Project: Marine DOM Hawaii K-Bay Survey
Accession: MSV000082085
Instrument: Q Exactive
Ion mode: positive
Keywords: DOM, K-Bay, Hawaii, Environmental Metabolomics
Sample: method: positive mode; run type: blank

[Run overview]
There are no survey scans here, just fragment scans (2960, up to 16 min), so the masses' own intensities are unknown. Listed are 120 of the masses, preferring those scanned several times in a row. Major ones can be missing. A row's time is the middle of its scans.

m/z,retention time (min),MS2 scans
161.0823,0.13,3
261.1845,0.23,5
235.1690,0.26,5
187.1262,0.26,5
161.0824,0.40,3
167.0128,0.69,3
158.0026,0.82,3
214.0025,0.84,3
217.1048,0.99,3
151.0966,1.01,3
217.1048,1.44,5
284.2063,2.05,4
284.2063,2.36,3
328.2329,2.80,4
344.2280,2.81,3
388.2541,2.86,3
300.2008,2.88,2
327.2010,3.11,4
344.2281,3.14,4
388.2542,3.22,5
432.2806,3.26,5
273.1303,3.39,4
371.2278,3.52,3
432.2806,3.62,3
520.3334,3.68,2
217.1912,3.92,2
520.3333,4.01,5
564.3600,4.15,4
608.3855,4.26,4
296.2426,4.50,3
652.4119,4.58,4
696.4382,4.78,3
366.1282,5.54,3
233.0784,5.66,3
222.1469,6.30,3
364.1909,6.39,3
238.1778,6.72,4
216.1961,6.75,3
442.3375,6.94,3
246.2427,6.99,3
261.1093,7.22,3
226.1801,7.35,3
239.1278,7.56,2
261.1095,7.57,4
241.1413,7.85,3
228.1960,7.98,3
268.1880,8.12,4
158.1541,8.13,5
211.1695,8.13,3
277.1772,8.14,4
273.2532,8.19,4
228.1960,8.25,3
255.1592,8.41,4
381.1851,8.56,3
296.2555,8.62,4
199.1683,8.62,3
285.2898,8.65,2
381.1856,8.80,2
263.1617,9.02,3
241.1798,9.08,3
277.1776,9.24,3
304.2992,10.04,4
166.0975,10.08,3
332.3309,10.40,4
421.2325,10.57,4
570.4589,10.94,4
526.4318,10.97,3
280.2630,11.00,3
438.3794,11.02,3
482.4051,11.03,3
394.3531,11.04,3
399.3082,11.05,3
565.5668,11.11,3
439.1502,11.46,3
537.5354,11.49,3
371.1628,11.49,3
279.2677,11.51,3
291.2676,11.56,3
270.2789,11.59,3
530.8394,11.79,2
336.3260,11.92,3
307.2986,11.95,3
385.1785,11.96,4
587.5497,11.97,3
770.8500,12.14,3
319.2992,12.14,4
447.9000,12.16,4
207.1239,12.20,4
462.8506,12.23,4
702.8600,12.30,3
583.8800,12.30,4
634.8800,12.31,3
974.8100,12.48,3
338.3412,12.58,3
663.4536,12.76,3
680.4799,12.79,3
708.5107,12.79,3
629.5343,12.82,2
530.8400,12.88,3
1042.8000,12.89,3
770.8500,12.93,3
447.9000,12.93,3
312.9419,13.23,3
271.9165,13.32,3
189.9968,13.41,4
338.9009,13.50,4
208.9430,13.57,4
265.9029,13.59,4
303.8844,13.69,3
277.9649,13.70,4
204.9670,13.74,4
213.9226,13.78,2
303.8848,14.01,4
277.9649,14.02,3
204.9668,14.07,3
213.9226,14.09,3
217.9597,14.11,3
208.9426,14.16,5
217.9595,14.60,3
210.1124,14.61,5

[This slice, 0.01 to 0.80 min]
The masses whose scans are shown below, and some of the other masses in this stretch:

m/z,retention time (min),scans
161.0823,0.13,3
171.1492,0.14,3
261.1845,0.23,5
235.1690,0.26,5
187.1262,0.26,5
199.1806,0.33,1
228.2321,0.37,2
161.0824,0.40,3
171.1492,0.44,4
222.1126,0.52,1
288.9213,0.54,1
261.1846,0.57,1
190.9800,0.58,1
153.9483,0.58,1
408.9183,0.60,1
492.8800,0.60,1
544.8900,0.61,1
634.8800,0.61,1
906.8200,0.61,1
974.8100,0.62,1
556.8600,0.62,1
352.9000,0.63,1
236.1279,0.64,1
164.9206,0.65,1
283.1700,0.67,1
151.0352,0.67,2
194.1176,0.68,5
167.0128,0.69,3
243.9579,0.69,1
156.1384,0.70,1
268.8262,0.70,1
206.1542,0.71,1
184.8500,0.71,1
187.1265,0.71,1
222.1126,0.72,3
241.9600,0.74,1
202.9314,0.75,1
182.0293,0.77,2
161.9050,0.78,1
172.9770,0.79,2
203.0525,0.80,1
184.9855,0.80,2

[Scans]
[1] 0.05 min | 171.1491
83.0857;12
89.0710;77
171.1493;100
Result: C9H19N2O+; most likely C9H18N2O as [M+H]+. No structure assigned.
Peak formulas, by exact mass: m/z 171.1493 C9H19N2O+ precursor; m/z 89.0710 C3H9N2O+ (loss of C6H10); m/z 83.0857 C6H11+ (loss of C3H8N2O)
Possible structures for C9H18N2O [M+H]+ (probability): 3-Cyclohexyl-1,1-dimethylurea, CN(C)C(=O)NC1CCCCC1, p=24%; 1-Cyclohexyl-3-ethylurea, CCNC(=O)NC1CCCCC1, p=5%; none of these, p=71%

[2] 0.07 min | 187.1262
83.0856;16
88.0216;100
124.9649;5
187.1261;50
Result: C9H19N2S+; most likely C9H18N2S as [M+H]+. No structure assigned.
Peak formulas, by exact mass: m/z 187.1261 C9H19N2S+ precursor; m/z 88.0216 C3H6NS+ (loss of C6H13N); m/z 83.0856 C6H11+
Possible structures for C9H18N2S [M+H]+ (probability): 3-cyclohexyl-1,1-dimethylthiourea, CN(C)C(=S)NC1CCCCC1, p=5%; N,4-diethyl-4-methyl-1,3-thiazinan-2-imine, CCN=C1NC(C)(CC)CCS1, p=3%; CSCC(N)=NC1CCCCC1 (in silico), p=3%; none of these, p=89%

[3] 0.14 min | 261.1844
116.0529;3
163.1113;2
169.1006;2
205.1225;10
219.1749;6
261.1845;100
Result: C17H25O2+; most likely C17H24O2 as [M+H]+. No structure assigned.
Peak formulas, by exact mass: m/z 261.1845 C17H25O2+ precursor; m/z 219.1749 C15H23O+ (loss of C2H2O); m/z 205.1225 C13H17O2+ (loss of C4H8); m/z 163.1113 C11H15O+ (loss of C6H10O)

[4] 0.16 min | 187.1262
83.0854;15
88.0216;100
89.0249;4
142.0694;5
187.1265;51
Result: Likely 3-cyclohexyl-1,1-dimethylthiourea, CN(C)C(=S)NC1CCCCC1 (C9H18N2S, [M+H]+).
Peak formulas, by exact mass: m/z 187.1265 C9H19N2S+ precursor; m/z 142.0694 C7H12NS+ (loss of C2H7N); m/z 88.0216 C3H6NS+ (loss of C6H13N); m/z 83.0854 C6H11+
Possible structures for C9H18N2S [M+H]+ (probability): 3-cyclohexyl-1,1-dimethylthiourea, CN(C)C(=S)NC1CCCCC1, p=75%; none of these, p=25%

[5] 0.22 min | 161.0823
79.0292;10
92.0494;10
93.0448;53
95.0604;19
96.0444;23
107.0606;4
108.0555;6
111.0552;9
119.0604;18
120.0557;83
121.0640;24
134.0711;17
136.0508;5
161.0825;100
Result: The ion is C8H9N4+.
Peak formulas, by exact mass: m/z 161.0825 C8H9N4+ precursor; m/z 134.0711 C7H8N3+ (loss of HCN); m/z 121.0640 C6H7N3+•; m/z 120.0557 C6H6N3+ (loss of C2H3N); m/z 119.0604 C7H7N2+ (loss of CH2N2); m/z 108.0555 C5H6N3+ (loss of C3H3N); m/z 107.0606 C6H7N2+ (loss of C2H2N2); m/z 95.0604 C5H7N2+ (loss of C3H2N2); m/z 93.0448 C5H5N2+ (loss of C3H4N2); m/z 92.0494 C6H6N+ (loss of C2H3N3); m/z 79.0292 C4H3N2+ (loss of C4H6N2)

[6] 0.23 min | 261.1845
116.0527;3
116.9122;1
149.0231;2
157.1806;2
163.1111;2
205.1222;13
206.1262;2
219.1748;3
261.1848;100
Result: The ion is C17H25O2+. A better scan would help confirm this.
Peak formulas, by exact mass: m/z 261.1848 C17H25O2+ precursor; m/z 219.1748 C15H23O+ (loss of C2H2O); m/z 205.1222 C13H17O2+ (loss of C4H8); m/z 163.1111 C11H15O+ (loss of C6H10O)
Possible structures for C17H24O2 [M+H]+ (probability): CC(=O)Oc1c2cc(C(C)(C)C)cc1CCCCC2, p=16%; none of these, p=84%

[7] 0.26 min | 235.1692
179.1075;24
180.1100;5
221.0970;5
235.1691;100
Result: C15H23O2+; most likely C15H22O2 as [M+H]+. No structure assigned.
Peak formulas, by exact mass: m/z 235.1691 C15H23O2+ precursor; m/z 179.1075 C11H15O2+ (loss of C4H8)
Possible structures for C15H22O2 [M+H]+ (probability): tert-butyl undeca-2,4-diynoate, CCCCCCC#CC#CC(=O)OC(C)(C)C, p=7%; butyl 4-butan-2-ylbenzoate, CCCCOC(=O)c1ccc(C(C)CC)cc1, p=4%; none of these, p=89%

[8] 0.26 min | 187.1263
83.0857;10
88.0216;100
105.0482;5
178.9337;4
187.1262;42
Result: Likely 3-cyclohexyl-1,1-dimethylthiourea, CN(C)C(=S)NC1CCCCC1 (C9H18N2S, [M+H]+).
Peak formulas, by exact mass: m/z 187.1262 C9H19N2S+ precursor; m/z 105.0482 C3H9N2S+ (loss of C6H10); m/z 88.0216 C3H6NS+ (loss of C6H13N); m/z 83.0857 C6H11+
Possible structures for C9H18N2S [M+H]+ (probability): 3-cyclohexyl-1,1-dimethylthiourea, CN(C)C(=S)NC1CCCCC1, p=75%; none of these, p=25%

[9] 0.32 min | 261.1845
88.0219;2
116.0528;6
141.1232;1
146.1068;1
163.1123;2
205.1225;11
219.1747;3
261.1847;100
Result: C17H25O2+; most likely C17H24O2 as [M+H]+. No structure assigned.
Peak formulas, by exact mass: m/z 261.1847 C17H25O2+ precursor; m/z 219.1747 C15H23O+ (loss of C2H2O); m/z 205.1225 C13H17O2+ (loss of C4H8); m/z 163.1123 C11H15O+ (loss of C6H10O)

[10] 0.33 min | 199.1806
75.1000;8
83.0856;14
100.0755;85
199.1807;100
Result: C11H23N2O+; most likely C11H22N2O as [M+H]+. No structure assigned.
Peak formulas, by exact mass: m/z 199.1807 C11H23N2O+ precursor; m/z 100.0755 C5H10NO+ (loss of C6H13N); m/z 83.0856 C6H11+
Possible structures for C11H22N2O [M+H]+ (probability): O=CNCCCCNC1CCCCC1 (in silico), p=7%; N-[3-(cyclohexylamino)propyl]acetamide, CC(=O)NCCCNC1CCCCC1 (in silico), p=3%; none of these, p=90%

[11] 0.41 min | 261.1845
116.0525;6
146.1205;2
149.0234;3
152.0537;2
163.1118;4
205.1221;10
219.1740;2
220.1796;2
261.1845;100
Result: C17H25O2+; most likely C17H24O2 as [M+H]+. No structure assigned. A better scan would help confirm this.
Peak formulas, by exact mass: m/z 261.1845 C17H25O2+ precursor; m/z 219.1740 C15H23O+ (loss of C2H2O); m/z 205.1221 C13H17O2+ (loss of C4H8); m/z 163.1118 C11H15O+ (loss of C6H10O)

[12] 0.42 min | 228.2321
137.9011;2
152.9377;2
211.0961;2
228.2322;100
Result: Ion formula probably C14H30NO+.

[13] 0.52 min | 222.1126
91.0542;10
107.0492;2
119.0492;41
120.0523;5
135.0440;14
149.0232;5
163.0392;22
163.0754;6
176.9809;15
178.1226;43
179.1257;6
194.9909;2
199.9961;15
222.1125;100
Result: Ion formula probably C12H16NO3+.
Peak formulas, by exact mass: m/z 222.1125 C12H16NO3+ precursor; m/z 178.1226 C11H16NO+ (loss of CO2); m/z 163.0754 C10H11O2+ (loss of C2H5NO); m/z 163.0392 C9H7O3+ (loss of C3H9N); m/z 149.0232 C8H5O3+ (loss of C4H11N); m/z 135.0440 C8H7O2+ (loss of C4H9NO); m/z 119.0492 C8H7O+; m/z 91.0542 C7H7+

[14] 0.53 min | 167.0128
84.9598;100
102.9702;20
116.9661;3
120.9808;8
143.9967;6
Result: Reads as inorganic or metal-containing ion.

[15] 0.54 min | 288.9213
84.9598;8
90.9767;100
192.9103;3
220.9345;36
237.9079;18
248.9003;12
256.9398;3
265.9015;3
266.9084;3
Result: Reads as inorganic or metal-containing ion.

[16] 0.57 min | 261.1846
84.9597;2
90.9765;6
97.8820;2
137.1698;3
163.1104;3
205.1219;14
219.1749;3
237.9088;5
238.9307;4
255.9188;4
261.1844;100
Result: Ion formula probably C17H25O2+. A better scan would help confirm this.

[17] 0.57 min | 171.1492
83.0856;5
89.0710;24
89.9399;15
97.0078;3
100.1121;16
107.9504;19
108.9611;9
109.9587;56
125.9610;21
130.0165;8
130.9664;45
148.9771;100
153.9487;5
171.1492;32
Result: Ion formula probably C9H19N2O+. Some main peaks are unassigned, so the spectrum may be mixed.

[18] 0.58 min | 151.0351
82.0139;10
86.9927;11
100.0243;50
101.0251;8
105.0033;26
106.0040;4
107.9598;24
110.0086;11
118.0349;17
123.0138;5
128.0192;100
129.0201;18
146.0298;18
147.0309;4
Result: Likely magnesium adduct ion: MgC5H7N2O2+.

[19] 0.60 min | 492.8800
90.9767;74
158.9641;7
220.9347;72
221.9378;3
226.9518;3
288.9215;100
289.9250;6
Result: Reads as inorganic or metal-containing ion.

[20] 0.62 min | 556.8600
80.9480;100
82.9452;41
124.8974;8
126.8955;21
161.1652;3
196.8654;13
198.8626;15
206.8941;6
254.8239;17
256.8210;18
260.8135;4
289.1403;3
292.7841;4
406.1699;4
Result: Reads as inorganic or metal-containing ion.

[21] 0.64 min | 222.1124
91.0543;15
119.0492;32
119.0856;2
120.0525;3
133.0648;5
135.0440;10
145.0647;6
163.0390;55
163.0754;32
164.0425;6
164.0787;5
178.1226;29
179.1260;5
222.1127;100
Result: The ion is C12H16NO3+.
Peak formulas, by exact mass: m/z 222.1127 C12H16NO3+ precursor; m/z 178.1226 C11H16NO+ (loss of CO2); m/z 163.0754 C10H11O2+ (loss of C2H5NO); m/z 163.0390 C9H7O3+ (loss of C3H9N); m/z 145.0647 C10H9O+ (loss of C2H7NO2); m/z 135.0440 C8H7O2+ (loss of C4H9NO); m/z 133.0648 C9H9O+ (loss of C3H7NO2); m/z 119.0856 C9H11+; m/z 119.0492 C8H7O+; m/z 91.0543 C7H7+

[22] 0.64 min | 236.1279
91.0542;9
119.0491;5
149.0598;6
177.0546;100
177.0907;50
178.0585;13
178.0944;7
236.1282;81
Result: The ion is C13H18NO3+.
Peak formulas, by exact mass: m/z 236.1282 C13H18NO3+ precursor; m/z 177.0907 C11H13O2+ (loss of C2H5NO); m/z 177.0546 C10H9O3+ (loss of C3H9N); m/z 149.0598 C9H9O2+ (loss of C4H9NO); m/z 119.0491 C8H7O+; m/z 91.0542 C7H7+

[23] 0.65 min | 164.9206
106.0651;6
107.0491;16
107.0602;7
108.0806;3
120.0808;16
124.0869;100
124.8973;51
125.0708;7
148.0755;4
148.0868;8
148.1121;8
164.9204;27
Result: Unknown.

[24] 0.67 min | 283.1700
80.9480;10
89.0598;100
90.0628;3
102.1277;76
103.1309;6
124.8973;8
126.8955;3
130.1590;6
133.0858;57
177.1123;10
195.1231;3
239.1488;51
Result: By mass alone: 130.1590 C8H20N+, 102.1277 C6H16N+, 89.0598 C4H9O2+. Commonly read as 89.0598 (polyethylene glycol unit), though other structures fit.

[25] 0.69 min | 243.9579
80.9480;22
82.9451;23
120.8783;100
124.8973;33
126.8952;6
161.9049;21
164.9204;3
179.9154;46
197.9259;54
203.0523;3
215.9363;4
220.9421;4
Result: Reads as inorganic or metal-containing ion.

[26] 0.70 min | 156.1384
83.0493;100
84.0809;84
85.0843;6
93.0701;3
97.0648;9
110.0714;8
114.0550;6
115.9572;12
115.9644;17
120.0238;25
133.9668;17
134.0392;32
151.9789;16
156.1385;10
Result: C9H18NO+; most likely C9H17NO as [M+H]+. No structure assigned.
Peak formulas, by exact mass: m/z 156.1385 C9H18NO+ precursor; m/z 97.0648 C6H9O+ (loss of C3H9N); m/z 84.0809 C5H10N+ (loss of C4H8O); m/z 83.0493 C5H7O+ (loss of C4H11N)

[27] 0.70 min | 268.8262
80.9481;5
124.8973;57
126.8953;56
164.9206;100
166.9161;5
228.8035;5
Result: Reads as inorganic or metal-containing ion.

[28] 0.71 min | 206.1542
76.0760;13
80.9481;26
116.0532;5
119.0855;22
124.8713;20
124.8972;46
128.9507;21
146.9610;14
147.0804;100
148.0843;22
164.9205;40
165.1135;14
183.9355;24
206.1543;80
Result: C13H20NO+; most likely C13H19NO as [M+H]+. No structure assigned.

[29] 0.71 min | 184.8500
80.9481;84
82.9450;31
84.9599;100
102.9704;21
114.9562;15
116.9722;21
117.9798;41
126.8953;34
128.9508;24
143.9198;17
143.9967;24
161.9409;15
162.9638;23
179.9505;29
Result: Reads as inorganic or metal-containing ion.

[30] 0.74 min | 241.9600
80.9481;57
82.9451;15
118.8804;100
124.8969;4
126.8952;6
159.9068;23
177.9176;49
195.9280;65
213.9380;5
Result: Reads as inorganic or metal-containing ion.

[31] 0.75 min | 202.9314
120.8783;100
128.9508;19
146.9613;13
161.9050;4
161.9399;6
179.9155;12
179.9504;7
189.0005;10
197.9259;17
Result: Reads as inorganic or metal-containing ion.

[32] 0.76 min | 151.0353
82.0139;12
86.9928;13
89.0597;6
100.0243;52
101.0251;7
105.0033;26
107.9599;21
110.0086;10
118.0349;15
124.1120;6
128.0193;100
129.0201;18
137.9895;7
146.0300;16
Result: Likely magnesium adduct ion: MgC5H7N2O2+.

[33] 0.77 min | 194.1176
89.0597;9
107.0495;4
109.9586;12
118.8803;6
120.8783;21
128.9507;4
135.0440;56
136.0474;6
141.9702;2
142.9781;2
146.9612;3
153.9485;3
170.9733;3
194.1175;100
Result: The ion is C11H16NO2+.
Peak formulas, by exact mass: m/z 194.1175 C11H16NO2+ precursor; m/z 135.0440 C8H7O2+ (loss of C3H9N); m/z 107.0495 C7H7O+ (loss of C4H9NO)

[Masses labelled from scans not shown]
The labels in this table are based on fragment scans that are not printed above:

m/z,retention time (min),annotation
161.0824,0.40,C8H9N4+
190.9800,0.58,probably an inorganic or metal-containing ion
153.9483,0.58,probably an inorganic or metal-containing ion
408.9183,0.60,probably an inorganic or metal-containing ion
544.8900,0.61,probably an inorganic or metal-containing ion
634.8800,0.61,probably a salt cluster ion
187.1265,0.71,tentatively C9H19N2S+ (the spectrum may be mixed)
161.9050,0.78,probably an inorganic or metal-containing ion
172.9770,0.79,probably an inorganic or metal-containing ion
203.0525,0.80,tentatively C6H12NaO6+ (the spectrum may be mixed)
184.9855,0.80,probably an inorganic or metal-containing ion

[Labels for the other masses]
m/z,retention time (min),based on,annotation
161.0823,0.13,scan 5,C8H9N4+
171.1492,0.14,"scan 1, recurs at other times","probably C9H18N2O [M+H]+ (perhaps background, or a peak's tail)"
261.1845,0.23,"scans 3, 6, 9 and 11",probably C17H24O2 [M+H]+
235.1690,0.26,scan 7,probably C15H22O2 [M+H]+
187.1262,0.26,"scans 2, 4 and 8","likely 3-cyclohexyl-1,1-dimethylthiourea, C9H18N2S [M+H]+"
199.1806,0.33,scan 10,probably C11H22N2O [M+H]+
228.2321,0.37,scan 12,tentatively C14H30NO+
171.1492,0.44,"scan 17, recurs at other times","tentatively C9H19N2O+ (the spectrum may be mixed) (perhaps background, or a peak's tail)"
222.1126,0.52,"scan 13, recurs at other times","tentatively C12H16NO3+ (perhaps background, or a peak's tail)"
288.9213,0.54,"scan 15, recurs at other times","probably an inorganic or metal-containing ion (perhaps background, or a peak's tail)"
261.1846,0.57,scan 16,tentatively C17H25O2+
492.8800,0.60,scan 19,probably an inorganic or metal-containing ion
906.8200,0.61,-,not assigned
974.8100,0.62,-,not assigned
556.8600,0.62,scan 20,probably an inorganic or metal-containing ion
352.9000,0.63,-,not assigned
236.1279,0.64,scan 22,C13H18NO3+
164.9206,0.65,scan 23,not assigned
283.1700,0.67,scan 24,not assigned
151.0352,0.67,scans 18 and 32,probably a magnesium adduct ion
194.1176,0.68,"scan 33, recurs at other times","C11H16NO2+ (perhaps background, or a peak's tail)"
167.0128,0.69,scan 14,probably an inorganic or metal-containing ion
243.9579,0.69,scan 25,probably an inorganic or metal-containing ion
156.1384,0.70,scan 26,probably C9H17NO [M+H]+
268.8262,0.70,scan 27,probably an inorganic or metal-containing ion
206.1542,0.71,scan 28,probably C13H19NO [M+H]+
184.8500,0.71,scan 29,probably an inorganic or metal-containing ion
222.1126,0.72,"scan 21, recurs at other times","C12H16NO3+ (perhaps background, or a peak's tail)"
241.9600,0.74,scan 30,probably an inorganic or metal-containing ion
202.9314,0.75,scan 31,probably an inorganic or metal-containing ion
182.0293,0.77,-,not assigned